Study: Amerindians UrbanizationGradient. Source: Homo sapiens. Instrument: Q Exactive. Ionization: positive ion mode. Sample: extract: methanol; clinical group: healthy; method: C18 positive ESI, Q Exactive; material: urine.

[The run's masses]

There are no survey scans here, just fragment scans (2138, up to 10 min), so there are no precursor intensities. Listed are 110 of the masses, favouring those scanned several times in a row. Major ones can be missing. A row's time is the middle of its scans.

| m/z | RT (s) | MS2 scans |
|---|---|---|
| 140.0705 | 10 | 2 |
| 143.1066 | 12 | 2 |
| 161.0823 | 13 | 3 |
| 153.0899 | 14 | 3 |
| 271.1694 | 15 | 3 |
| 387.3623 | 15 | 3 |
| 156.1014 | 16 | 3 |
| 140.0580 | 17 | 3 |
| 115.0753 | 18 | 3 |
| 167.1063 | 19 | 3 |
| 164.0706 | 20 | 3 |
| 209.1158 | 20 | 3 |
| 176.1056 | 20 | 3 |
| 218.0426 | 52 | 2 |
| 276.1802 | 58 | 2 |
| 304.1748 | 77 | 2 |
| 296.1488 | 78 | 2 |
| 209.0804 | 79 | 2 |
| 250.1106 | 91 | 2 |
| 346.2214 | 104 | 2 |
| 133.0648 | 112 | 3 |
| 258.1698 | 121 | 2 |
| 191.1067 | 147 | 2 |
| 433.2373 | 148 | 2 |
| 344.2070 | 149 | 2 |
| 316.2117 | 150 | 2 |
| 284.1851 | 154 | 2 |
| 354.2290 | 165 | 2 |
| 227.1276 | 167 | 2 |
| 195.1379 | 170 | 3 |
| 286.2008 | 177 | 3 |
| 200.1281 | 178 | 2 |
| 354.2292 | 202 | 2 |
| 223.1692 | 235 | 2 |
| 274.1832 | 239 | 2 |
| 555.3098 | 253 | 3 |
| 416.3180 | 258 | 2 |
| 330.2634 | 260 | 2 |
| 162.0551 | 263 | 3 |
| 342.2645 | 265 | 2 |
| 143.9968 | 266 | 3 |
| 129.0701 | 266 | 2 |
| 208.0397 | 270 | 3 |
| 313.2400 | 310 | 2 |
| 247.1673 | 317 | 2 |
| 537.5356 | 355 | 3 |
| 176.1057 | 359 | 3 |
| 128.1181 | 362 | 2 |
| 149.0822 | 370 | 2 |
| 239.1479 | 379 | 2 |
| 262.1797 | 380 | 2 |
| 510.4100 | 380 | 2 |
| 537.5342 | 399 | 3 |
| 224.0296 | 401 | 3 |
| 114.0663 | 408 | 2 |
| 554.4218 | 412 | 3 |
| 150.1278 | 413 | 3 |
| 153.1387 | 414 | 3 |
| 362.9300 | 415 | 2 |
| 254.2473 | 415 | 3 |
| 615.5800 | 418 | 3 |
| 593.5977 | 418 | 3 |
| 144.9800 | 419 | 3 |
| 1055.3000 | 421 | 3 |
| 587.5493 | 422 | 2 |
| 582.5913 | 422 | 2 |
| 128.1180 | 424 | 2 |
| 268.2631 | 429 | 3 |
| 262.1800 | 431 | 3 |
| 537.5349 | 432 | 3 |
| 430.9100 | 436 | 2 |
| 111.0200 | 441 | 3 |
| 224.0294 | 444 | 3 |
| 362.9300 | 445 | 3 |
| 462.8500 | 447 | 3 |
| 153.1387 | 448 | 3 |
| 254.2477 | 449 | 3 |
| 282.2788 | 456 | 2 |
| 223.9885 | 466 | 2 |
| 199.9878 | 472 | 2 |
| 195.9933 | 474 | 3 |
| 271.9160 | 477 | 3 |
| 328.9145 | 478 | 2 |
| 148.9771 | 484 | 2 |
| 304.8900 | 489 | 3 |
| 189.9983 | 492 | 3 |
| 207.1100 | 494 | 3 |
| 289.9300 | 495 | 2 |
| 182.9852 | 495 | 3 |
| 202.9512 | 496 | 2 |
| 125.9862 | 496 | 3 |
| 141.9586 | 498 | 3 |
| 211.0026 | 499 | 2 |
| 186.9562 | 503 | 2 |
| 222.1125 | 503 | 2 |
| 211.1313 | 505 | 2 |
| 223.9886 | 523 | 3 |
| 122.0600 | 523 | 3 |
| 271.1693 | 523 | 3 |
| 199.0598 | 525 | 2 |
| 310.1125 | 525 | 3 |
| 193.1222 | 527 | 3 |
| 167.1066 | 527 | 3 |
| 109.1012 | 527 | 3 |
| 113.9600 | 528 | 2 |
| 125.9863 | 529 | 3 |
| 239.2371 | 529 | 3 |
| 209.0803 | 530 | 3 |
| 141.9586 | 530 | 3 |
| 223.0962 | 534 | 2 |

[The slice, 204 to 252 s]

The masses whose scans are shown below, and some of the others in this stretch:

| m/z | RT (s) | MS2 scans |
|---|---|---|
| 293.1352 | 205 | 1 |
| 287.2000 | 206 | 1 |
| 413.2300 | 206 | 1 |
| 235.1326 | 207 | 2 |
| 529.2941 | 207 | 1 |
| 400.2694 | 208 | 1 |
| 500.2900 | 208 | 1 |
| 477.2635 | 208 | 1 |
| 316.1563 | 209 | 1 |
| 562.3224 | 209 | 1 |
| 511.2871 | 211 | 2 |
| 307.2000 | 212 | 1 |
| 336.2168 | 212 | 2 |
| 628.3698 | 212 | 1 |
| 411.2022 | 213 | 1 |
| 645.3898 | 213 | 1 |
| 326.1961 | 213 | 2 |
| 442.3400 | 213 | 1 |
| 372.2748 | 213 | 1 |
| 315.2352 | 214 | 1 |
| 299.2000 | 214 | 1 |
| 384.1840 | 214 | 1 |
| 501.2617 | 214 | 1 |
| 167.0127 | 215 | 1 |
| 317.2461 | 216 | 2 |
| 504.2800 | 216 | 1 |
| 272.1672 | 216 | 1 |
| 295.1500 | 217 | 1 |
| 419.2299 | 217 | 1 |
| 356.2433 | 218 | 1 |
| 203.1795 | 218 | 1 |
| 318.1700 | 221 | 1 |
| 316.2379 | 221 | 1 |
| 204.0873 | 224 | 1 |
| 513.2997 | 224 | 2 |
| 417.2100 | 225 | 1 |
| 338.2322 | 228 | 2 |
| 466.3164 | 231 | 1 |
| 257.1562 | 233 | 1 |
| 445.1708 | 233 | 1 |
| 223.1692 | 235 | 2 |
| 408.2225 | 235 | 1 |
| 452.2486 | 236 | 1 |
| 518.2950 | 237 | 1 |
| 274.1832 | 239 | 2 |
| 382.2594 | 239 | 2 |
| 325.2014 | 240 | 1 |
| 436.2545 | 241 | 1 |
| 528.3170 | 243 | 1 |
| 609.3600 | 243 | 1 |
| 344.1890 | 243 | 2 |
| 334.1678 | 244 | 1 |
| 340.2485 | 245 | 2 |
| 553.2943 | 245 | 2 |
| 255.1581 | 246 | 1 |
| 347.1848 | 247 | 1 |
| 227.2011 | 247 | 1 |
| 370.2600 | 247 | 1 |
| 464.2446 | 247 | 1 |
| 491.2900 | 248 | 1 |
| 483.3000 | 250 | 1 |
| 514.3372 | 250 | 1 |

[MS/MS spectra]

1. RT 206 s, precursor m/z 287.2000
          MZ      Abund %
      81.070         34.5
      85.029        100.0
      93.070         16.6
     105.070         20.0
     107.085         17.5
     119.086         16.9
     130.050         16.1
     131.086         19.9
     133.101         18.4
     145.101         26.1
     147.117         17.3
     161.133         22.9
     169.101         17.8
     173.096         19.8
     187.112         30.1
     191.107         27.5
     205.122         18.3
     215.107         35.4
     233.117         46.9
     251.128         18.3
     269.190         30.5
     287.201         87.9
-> Best ion formula, uncertain: C19H27O2+. A better scan would help confirm this.
Peak assignments:
  81.070 C6H9+
  85.029 C4H5O2+
  93.070 C7H9+
  105.070 C8H9+
  107.085 C8H11+
  119.086 C9H11+
  131.086 C10H11+
  133.101 C10H13+
  145.101 C11H13+
  147.117 C11H15+
  161.133 C12H17+
  169.101 C13H13+
  173.096 C12H13O+
  187.112 C13H15O+
  191.107 C12H15O2+ loss of C7H12
  205.122 C13H17O2+ loss of C6H10
  215.107 C14H15O2+ loss of C5H12
  269.190 C19H25O+ loss of H2O
  287.201 precursor
Ranked candidates for C19H26O2 [M+H]+:
  CC12C=CCC1C1CC(=O)C3CC(=O)CCC3(C)C1CC2 (0.05)
  CC12CCC3C(CCC4=CCCCC43C)C1C(=O)C(=O)C2 (0.03)
  CC12CCC3C(CCC4CC=CCC43C)C1CC(=O)C2=O (in silico) (0.03)
  none of these (0.89)

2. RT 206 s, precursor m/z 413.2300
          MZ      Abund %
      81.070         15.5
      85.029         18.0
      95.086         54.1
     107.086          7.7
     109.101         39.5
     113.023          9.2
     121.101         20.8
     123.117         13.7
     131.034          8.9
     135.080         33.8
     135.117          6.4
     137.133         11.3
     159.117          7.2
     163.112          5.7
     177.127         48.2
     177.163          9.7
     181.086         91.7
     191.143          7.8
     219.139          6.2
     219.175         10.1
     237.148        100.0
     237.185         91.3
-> Best ion formula, uncertain: C23H34NaO5+.
Peak assignments:
  81.070 C6H9+
  85.029 C4H5O2+
  95.086 C7H11+
  107.086 C8H11+
  109.101 C8H13+
  113.023 C5H5O3+
  121.101 C9H13+
  123.117 C9H15+
  131.034 C5H7O4+
  135.080 C9H11O+
  135.117 C10H15+
  137.133 C10H17+
  159.117 C12H15+
  163.112 C11H15O+
  177.127 C12H17O+
  177.163 C13H21+
  181.086 C10H13O3+
  191.143 C13H19O+
  219.139 C14H19O2+
  219.175 C15H23O+
  237.148 C14H21O3+
  237.185 C15H25O2+

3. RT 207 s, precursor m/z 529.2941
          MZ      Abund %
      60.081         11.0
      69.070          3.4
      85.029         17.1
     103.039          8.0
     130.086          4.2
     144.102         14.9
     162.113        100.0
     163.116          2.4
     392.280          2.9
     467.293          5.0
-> Low-mass fragments fit 103.039 C4H7O3+, 85.029 C4H5O2+, 60.081 C3H10N+. Possible markers: 85.029 (the acylcarnitine marker). Ranked ion formulas (unconfirmed): C26H45N2O7S+ 0.24.

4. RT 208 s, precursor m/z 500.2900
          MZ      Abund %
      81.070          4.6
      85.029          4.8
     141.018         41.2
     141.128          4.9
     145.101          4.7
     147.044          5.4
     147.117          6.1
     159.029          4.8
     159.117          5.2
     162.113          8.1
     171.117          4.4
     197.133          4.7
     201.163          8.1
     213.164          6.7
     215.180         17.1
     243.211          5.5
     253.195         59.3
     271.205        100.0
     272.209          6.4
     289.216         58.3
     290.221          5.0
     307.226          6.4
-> Low-mass fragments fit 159.117 C12H15+, 147.117 C11H15+.

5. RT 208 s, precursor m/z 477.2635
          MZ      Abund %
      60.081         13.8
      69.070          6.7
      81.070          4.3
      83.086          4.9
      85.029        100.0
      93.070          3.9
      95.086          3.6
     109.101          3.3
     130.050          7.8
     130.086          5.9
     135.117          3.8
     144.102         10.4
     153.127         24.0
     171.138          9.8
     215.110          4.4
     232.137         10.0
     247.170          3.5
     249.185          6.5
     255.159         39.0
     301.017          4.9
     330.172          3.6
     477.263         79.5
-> Ion C22H41N2O7S+, likely [M+H]+ of C22H40N2O7S; structure open.
Peak assignments:
  60.081 C3H10N+
  69.070 C5H9+
  81.070 C6H9+
  83.086 C6H11+
  85.029 C4H5O2+
  130.050 C5H8NO3+
  130.086 C6H12NO2+
  144.102 C7H14NO2+
  153.127 C10H17O+
  171.138 C10H19O2+
  215.110 C11H19O2S+
  232.137 C11H22NO2S+
  249.185 C16H25O2+
  255.159 C14H23O4+
  477.263 precursor
Ranked candidates for C22H40N2O7S [M+H]+:
  CCCCCCCC(CC(=O)OC(CC(=O)[O-])C[N+](C)(C)C)SCC(NC(C)=O)C(=O)O (in silico) (0.13)
  none of these (0.87)

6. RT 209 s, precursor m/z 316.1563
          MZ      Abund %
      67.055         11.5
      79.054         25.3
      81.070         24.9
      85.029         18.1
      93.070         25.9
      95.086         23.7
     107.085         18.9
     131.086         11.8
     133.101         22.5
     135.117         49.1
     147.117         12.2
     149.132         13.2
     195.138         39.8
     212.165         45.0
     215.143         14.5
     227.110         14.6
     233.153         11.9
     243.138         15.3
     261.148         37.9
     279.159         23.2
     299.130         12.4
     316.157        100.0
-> Best ion formula, uncertain: C15H26NO4S+.
Peak assignments:
  67.055 C5H7+
  79.054 C6H7+
  81.070 C6H9+
  85.029 C4H5O2+
  93.070 C7H9+
  95.086 C7H11+
  107.085 C8H11+
  131.086 C10H11+
  133.101 C10H13+
  135.117 C10H15+
  147.117 C11H15+
  149.132 C11H17+
  195.138 C12H19O2+
  212.165 C12H22NO2+
  215.143 C15H19O+
  227.110 C12H19O2S+ loss of C3H7NO2
  233.153 C15H21O2+
  299.130 C15H23O4S+ loss of NH3
  316.157 precursor

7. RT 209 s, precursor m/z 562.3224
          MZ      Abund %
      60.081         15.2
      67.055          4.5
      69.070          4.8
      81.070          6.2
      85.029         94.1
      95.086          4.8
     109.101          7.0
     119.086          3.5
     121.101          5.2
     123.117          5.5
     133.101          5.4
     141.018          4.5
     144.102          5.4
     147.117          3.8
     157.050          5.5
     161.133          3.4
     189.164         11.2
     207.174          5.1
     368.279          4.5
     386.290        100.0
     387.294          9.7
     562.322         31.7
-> Ion C27H48NO11+, likely [M+H]+ of C27H47NO11; structure open.
Peak assignments:
  60.081 C3H10N+
  67.055 C5H7+
  69.070 C5H9+
  81.070 C6H9+
  85.029 C4H5O2+
  95.086 C7H11+
  109.101 C8H13+
  121.101 C9H13+
  123.117 C9H15+
  133.101 C10H13+
  141.018 C6H5O4+
  144.102 C7H14NO2+
  157.050 C7H9O4+
  189.164 C14H21+
  207.174 C14H23O+
  368.279 C21H38NO4+
  386.290 C21H40NO5+
  562.322 precursor

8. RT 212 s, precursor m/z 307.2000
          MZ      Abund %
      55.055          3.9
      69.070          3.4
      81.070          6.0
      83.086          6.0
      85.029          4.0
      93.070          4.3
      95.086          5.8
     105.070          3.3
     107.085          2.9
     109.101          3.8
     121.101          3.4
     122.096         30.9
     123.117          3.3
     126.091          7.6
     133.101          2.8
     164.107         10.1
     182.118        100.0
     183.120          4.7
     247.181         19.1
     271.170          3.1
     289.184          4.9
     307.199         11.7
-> Low-mass fragments fit 122.096 C8H12N+, 95.086 C7H11+, 83.086 C6H11+, 81.070 C6H9+. Ranked ion formulas (unconfirmed): C17H27N2O3+ 0.11.

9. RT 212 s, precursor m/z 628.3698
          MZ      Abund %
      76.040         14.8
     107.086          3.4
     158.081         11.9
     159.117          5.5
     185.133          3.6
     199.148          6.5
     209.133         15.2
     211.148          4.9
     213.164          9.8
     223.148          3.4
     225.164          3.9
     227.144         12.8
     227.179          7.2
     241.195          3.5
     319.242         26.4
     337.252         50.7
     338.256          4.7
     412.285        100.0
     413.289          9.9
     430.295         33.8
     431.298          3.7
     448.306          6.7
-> Ion C32H54NO11+, likely [M+H]+ of C32H53NO11; structure open. Likely class: Steroids and steroid derivatives.
Peak assignments:
  76.040 C2H6NO2+
  158.081 C7H12NO3+
  159.117 C12H15+
  199.148 C15H19+
  209.133 C16H17+
  211.148 C16H19+
  213.164 C16H21+
  227.144 C16H19O+
  227.179 C17H23+
  319.242 C24H31+
  337.252 C24H33O+
  430.295 C26H40NO4+
  448.306 C26H42NO5+
Ranked candidates for C32H53NO11 [M+H]+:
  CC(CCC(=O)NCC(=O)O)C1CCC2C3C(O)CC4CC(OC5OC(CO)C(O)C(O)C5O)CCC4(C)C3CC(O)C12C (in silico) (0.08)
  CC(CCC(=O)NCC(=O)O)C1CCC2C3C(O)CC4CC(O)CCC4(C)C3CC(OC3OC(CO)C(O)C(O)C3O)C12C (in silico) (0.03)
  none of these (0.89)

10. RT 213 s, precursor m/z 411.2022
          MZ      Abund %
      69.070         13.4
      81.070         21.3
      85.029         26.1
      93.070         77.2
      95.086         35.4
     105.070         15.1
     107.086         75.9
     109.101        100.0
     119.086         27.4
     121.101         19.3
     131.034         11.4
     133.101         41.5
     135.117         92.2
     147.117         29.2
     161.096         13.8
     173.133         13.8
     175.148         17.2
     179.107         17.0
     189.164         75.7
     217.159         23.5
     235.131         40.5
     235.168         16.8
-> Best ion formula, uncertain: C21H31O8+.
Peak assignments:
  69.070 C5H9+
  81.070 C6H9+
  85.029 C4H5O2+
  93.070 C7H9+
  95.086 C7H11+
  105.070 C8H9+
  107.086 C8H11+
  109.101 C8H13+
  119.086 C9H11+
  121.101 C9H13+
  131.034 C5H7O4+
  133.101 C10H13+
  135.117 C10H15+
  147.117 C11H15+
  161.096 C11H13O+
  173.133 C13H17+
  175.148 C13H19+
  179.107 C11H15O2+
  189.164 C14H21+
  217.159 C15H21O+

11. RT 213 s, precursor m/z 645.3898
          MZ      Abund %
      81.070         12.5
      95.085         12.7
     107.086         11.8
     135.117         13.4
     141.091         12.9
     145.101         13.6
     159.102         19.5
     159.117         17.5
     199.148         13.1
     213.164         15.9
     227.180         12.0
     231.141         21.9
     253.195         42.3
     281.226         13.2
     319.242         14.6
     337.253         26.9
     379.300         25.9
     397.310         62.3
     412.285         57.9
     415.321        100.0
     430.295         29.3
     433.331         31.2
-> Low-mass fragments fit 159.117 C12H15+, 159.102 C8H15O3+, 145.101 C11H13+, 135.117 C10H15+, 107.086 C8H11+, 95.085 C7H11+, 81.070 C6H9+.

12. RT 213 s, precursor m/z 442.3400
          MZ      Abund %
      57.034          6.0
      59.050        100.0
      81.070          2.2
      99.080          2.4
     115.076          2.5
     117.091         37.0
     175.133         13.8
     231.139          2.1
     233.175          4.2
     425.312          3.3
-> Likely PPG (7), CC(O)COC(C)COC(C)COC(C)COC(C)COC(C)COC(C)CO (C21H44O8, [M+NH4]+). Likely class: Organooxygen compounds.
Peak assignments:
  57.034 C3H5O+
  59.050 C3H7O+
  117.091 C6H13O2+
  175.133 C9H19O3+
  233.175 C12H25O4+
Ranked candidates for C21H44O8 [M+NH4]+:
  PPG (7), CC(O)COC(C)COC(C)COC(C)COC(C)COC(C)COC(C)CO (0.85)
  CC(O)COCC(C)OCC(C)OCC(C)OCC(C)OCC(C)OCC(C)O (0.03)
  none of these (0.12)

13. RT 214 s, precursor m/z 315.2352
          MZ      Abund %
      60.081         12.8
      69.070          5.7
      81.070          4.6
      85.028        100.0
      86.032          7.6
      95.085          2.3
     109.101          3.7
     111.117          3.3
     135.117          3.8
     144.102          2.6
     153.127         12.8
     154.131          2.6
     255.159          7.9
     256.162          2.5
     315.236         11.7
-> Best ion formula, uncertain: C17H32NO4+. The selected precursor is its M+1 isotope peak.

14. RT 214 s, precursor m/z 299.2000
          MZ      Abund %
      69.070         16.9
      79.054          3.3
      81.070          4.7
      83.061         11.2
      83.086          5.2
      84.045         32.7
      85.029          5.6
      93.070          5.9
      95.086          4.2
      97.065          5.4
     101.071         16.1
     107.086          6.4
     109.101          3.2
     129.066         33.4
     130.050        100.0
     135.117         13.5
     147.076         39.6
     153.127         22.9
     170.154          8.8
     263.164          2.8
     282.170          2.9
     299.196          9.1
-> Low-mass fragments fit 135.117 C10H15+, 107.086 C8H11+, 93.070 C7H9+, 85.029 C4H5O2+, 84.045 C4H6NO+, 83.086 C6H11+, 83.061 C4H7N2+, 69.070 C5H9+. Possible markers: 84.045 (glutamate or glutamine fragment).

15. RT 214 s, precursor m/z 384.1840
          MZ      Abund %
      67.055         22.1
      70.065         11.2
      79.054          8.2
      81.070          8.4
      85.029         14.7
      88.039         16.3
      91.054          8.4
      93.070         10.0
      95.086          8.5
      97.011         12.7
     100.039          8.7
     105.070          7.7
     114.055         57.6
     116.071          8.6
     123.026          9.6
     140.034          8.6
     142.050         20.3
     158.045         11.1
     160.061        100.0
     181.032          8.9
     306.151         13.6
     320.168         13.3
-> Neutral losses: CH2O2 + H2O to 320.168. Ranked ion formulas (unconfirmed): C19H30NO5S+ 0.79. Top candidate: [M+H]+ of C19H29NO5S. Assuming C19H30NO5S+: assigned ions: 320.168 C18H26NO2S+, 306.151 C17H24NO2S+, 181.032 C9H9O2S+, 160.061 C6H10NO4+, 158.045 C6H8NO4+, 142.050 C6H8NO3+, 140.034 C6H6NO3+, 123.026 C7H7S+, 116.071 C5H10NO2+, 114.055 C5H8NO2+, 105.070 C8H9+, 100.039 C4H6NO2+, 97.011 C5H5S+, 95.086 C7H11+, 93.070 C7H9+, 91.054 C7H7+, 88.039 C3H6NO2+, 85.029 C4H5O2+, 81.070 C6H9+, 79.054 C6H7+, 70.065 C4H8N+, 67.055 C5H7+.

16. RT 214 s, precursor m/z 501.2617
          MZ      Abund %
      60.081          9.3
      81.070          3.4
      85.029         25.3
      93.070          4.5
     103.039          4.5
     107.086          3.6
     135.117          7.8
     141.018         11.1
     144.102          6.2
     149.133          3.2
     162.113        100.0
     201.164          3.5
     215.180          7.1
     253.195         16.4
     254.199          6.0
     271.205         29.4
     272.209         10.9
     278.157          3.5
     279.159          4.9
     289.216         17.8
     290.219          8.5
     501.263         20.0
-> Low-mass fragments fit 135.117 C10H15+, 85.029 C4H5O2+, 60.081 C3H10N+. Possible markers: 85.029 (the acylcarnitine marker).

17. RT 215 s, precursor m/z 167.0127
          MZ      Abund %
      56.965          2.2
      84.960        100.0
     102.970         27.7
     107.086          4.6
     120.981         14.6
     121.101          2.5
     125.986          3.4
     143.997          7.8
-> Reads as inorganic or metal-containing ion.

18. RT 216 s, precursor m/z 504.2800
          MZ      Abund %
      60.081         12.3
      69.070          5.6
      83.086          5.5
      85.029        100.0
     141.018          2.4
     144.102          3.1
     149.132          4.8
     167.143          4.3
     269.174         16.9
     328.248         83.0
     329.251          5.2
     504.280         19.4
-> Best ion formula, uncertain: C24H42NO10+. A better scan would help confirm this.
Peak assignments:
  60.081 C3H10N+
  69.070 C5H9+
  83.086 C6H11+
  85.029 C4H5O2+
  149.132 C11H17+
  167.143 C11H19O+
  269.174 C15H25O4+
  328.248 C18H34NO4+
  504.280 precursor

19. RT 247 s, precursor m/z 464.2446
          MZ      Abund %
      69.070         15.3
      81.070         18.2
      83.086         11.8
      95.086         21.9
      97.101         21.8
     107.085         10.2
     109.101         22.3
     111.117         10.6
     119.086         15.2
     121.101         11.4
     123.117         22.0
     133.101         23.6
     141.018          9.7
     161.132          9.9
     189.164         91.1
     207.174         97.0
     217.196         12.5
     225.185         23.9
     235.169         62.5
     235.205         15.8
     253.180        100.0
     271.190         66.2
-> Low-mass fragments fit 161.132 C12H17+, 133.101 C10H13+, 123.117 C9H15+, 121.101 C9H13+, 119.086 C9H11+, 111.117 C8H15+, 109.101 C8H13+, 107.085 C8H11+, 97.101 C7H13+, 95.086 C7H11+, 83.086 C6H11+, 81.070 C6H9+, 69.070 C5H9+. Ranked ion formulas (unconfirmed): C28H34NO5+ 0.26.

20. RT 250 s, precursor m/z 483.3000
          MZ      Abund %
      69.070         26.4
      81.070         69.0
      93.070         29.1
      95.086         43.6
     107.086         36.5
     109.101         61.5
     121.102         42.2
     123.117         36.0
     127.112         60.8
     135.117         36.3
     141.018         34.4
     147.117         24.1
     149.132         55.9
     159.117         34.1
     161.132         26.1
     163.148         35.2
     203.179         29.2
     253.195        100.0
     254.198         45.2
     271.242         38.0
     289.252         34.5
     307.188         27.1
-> Low-mass fragments fit 163.148 C12H19+, 161.132 C12H17+, 159.117 C12H15+, 149.132 C11H17+, 147.117 C11H15+, 135.117 C10H15+, 123.117 C9H15+, 121.102 C9H13+, 109.101 C8H13+, 107.086 C8H11+, 95.086 C7H11+, 93.070 C7H9+, 81.070 C6H9+, 69.070 C5H9+. Ranked ion formulas (unconfirmed): C32H39N2O2+ 0.21.

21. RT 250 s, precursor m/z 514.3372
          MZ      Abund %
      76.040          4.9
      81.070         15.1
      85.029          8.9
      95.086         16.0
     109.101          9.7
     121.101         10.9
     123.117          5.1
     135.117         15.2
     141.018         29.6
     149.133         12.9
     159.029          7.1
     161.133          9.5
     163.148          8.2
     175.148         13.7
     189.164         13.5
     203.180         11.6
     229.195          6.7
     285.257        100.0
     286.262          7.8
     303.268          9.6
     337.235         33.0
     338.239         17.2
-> [M+NH4]+ of C27H44O8; a weak lead is Pregnanediol glucuronide, CC(O)C1CCC2C3CCC4CC(OC5OC(C(=O)O)C(O)C(O)C5O)CCC4(C)C3CCC12C or something close to it. Likely class: Steroids and steroid derivatives.
Peak assignments:
  81.070 C6H9+
  85.029 C4H5O2+
  95.086 C7H11+
  109.101 C8H13+
  121.101 C9H13+
  123.117 C9H15+
  135.117 C10H15+
  141.018 C6H5O4+
  149.133 C11H17+
  159.029 C6H7O5+
  161.133 C12H17+
  163.148 C12H19+
  175.148 C13H19+
  189.164 C14H21+
  203.180 C15H23+
  229.195 C17H25+
  285.257 C21H33+
  303.268 C21H35O+

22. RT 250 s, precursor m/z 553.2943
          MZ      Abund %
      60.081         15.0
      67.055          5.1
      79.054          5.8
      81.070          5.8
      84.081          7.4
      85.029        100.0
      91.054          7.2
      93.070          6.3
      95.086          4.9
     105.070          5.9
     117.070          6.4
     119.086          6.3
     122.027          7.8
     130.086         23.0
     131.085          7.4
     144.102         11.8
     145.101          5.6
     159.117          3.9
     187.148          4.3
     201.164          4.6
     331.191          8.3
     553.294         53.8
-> Low-mass fragments fit 145.101 C11H13+, 131.085 C10H11+, 119.086 C9H11+, 117.070 C9H9+, 105.070 C8H9+, 93.070 C7H9+, 91.054 C7H7+, 85.029 C4H5O2+, 84.081 C5H10N+, 81.070 C6H9+, 79.054 C6H7+, 67.055 C5H7+, 60.081 C3H10N+. Possible markers: 85.029 (the acylcarnitine marker).

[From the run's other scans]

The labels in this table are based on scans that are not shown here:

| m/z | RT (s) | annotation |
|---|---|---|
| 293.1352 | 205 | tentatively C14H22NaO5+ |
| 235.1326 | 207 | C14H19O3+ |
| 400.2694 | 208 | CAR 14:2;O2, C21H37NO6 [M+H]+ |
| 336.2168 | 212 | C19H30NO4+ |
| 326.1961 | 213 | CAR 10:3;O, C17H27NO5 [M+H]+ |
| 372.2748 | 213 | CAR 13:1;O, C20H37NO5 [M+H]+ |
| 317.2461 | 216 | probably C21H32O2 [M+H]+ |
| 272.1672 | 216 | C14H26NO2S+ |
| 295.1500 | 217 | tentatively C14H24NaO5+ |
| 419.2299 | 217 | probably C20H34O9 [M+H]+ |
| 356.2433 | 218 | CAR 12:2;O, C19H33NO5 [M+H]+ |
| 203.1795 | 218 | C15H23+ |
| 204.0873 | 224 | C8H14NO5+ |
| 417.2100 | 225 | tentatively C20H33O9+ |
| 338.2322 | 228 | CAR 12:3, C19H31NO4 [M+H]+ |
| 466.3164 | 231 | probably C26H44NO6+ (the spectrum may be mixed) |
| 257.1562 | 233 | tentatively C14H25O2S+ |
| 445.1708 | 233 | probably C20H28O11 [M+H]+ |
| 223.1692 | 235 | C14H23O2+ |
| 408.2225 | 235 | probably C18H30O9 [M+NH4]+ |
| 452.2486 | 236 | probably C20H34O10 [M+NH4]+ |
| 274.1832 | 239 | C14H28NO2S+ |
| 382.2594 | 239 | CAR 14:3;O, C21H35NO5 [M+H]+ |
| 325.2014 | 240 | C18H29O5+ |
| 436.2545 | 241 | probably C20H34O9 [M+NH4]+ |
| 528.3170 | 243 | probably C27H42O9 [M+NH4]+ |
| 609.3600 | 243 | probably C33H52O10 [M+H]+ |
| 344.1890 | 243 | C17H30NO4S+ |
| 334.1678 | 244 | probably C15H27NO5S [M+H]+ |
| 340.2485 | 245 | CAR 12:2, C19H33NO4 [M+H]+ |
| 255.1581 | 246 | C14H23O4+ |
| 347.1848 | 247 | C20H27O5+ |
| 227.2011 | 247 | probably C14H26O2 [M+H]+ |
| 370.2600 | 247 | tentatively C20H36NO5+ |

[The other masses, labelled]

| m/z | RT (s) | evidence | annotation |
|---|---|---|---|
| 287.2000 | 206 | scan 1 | tentatively C19H27O2+ |
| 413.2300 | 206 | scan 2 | tentatively C23H34NaO5+ |
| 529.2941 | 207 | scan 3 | no label |
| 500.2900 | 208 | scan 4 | no label |
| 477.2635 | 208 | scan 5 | probably C22H40N2O7S [M+H]+ |
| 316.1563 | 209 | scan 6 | tentatively C15H26NO4S+ |
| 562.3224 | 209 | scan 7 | probably C27H47NO11 [M+H]+ |
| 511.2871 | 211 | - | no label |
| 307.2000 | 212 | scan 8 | no label |
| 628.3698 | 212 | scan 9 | probably C32H53NO11 [M+H]+ |
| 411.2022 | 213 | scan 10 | tentatively C21H31O8+ |
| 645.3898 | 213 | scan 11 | no label |
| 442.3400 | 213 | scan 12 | likely PPG (7), C21H44O8 [M+NH4]+, usually a lab contaminant |
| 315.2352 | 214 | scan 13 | perhaps an isotope peak of C17H32NO4+ |
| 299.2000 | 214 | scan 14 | no label |
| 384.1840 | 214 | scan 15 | no label |
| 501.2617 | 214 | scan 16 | no label |
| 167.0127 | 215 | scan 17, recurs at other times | probably an inorganic or metal-containing ion (perhaps background, or a peak's tail) |
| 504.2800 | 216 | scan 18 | tentatively C24H42NO10+ |
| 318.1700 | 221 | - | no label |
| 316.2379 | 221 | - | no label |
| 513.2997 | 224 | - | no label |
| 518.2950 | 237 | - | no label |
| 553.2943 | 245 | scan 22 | no label |
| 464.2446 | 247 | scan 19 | no label |
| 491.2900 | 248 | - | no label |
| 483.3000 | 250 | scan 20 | no label |
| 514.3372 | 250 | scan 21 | tentatively Pregnanediol glucuronide or an isomer, C27H44O8 [M+NH4]+ |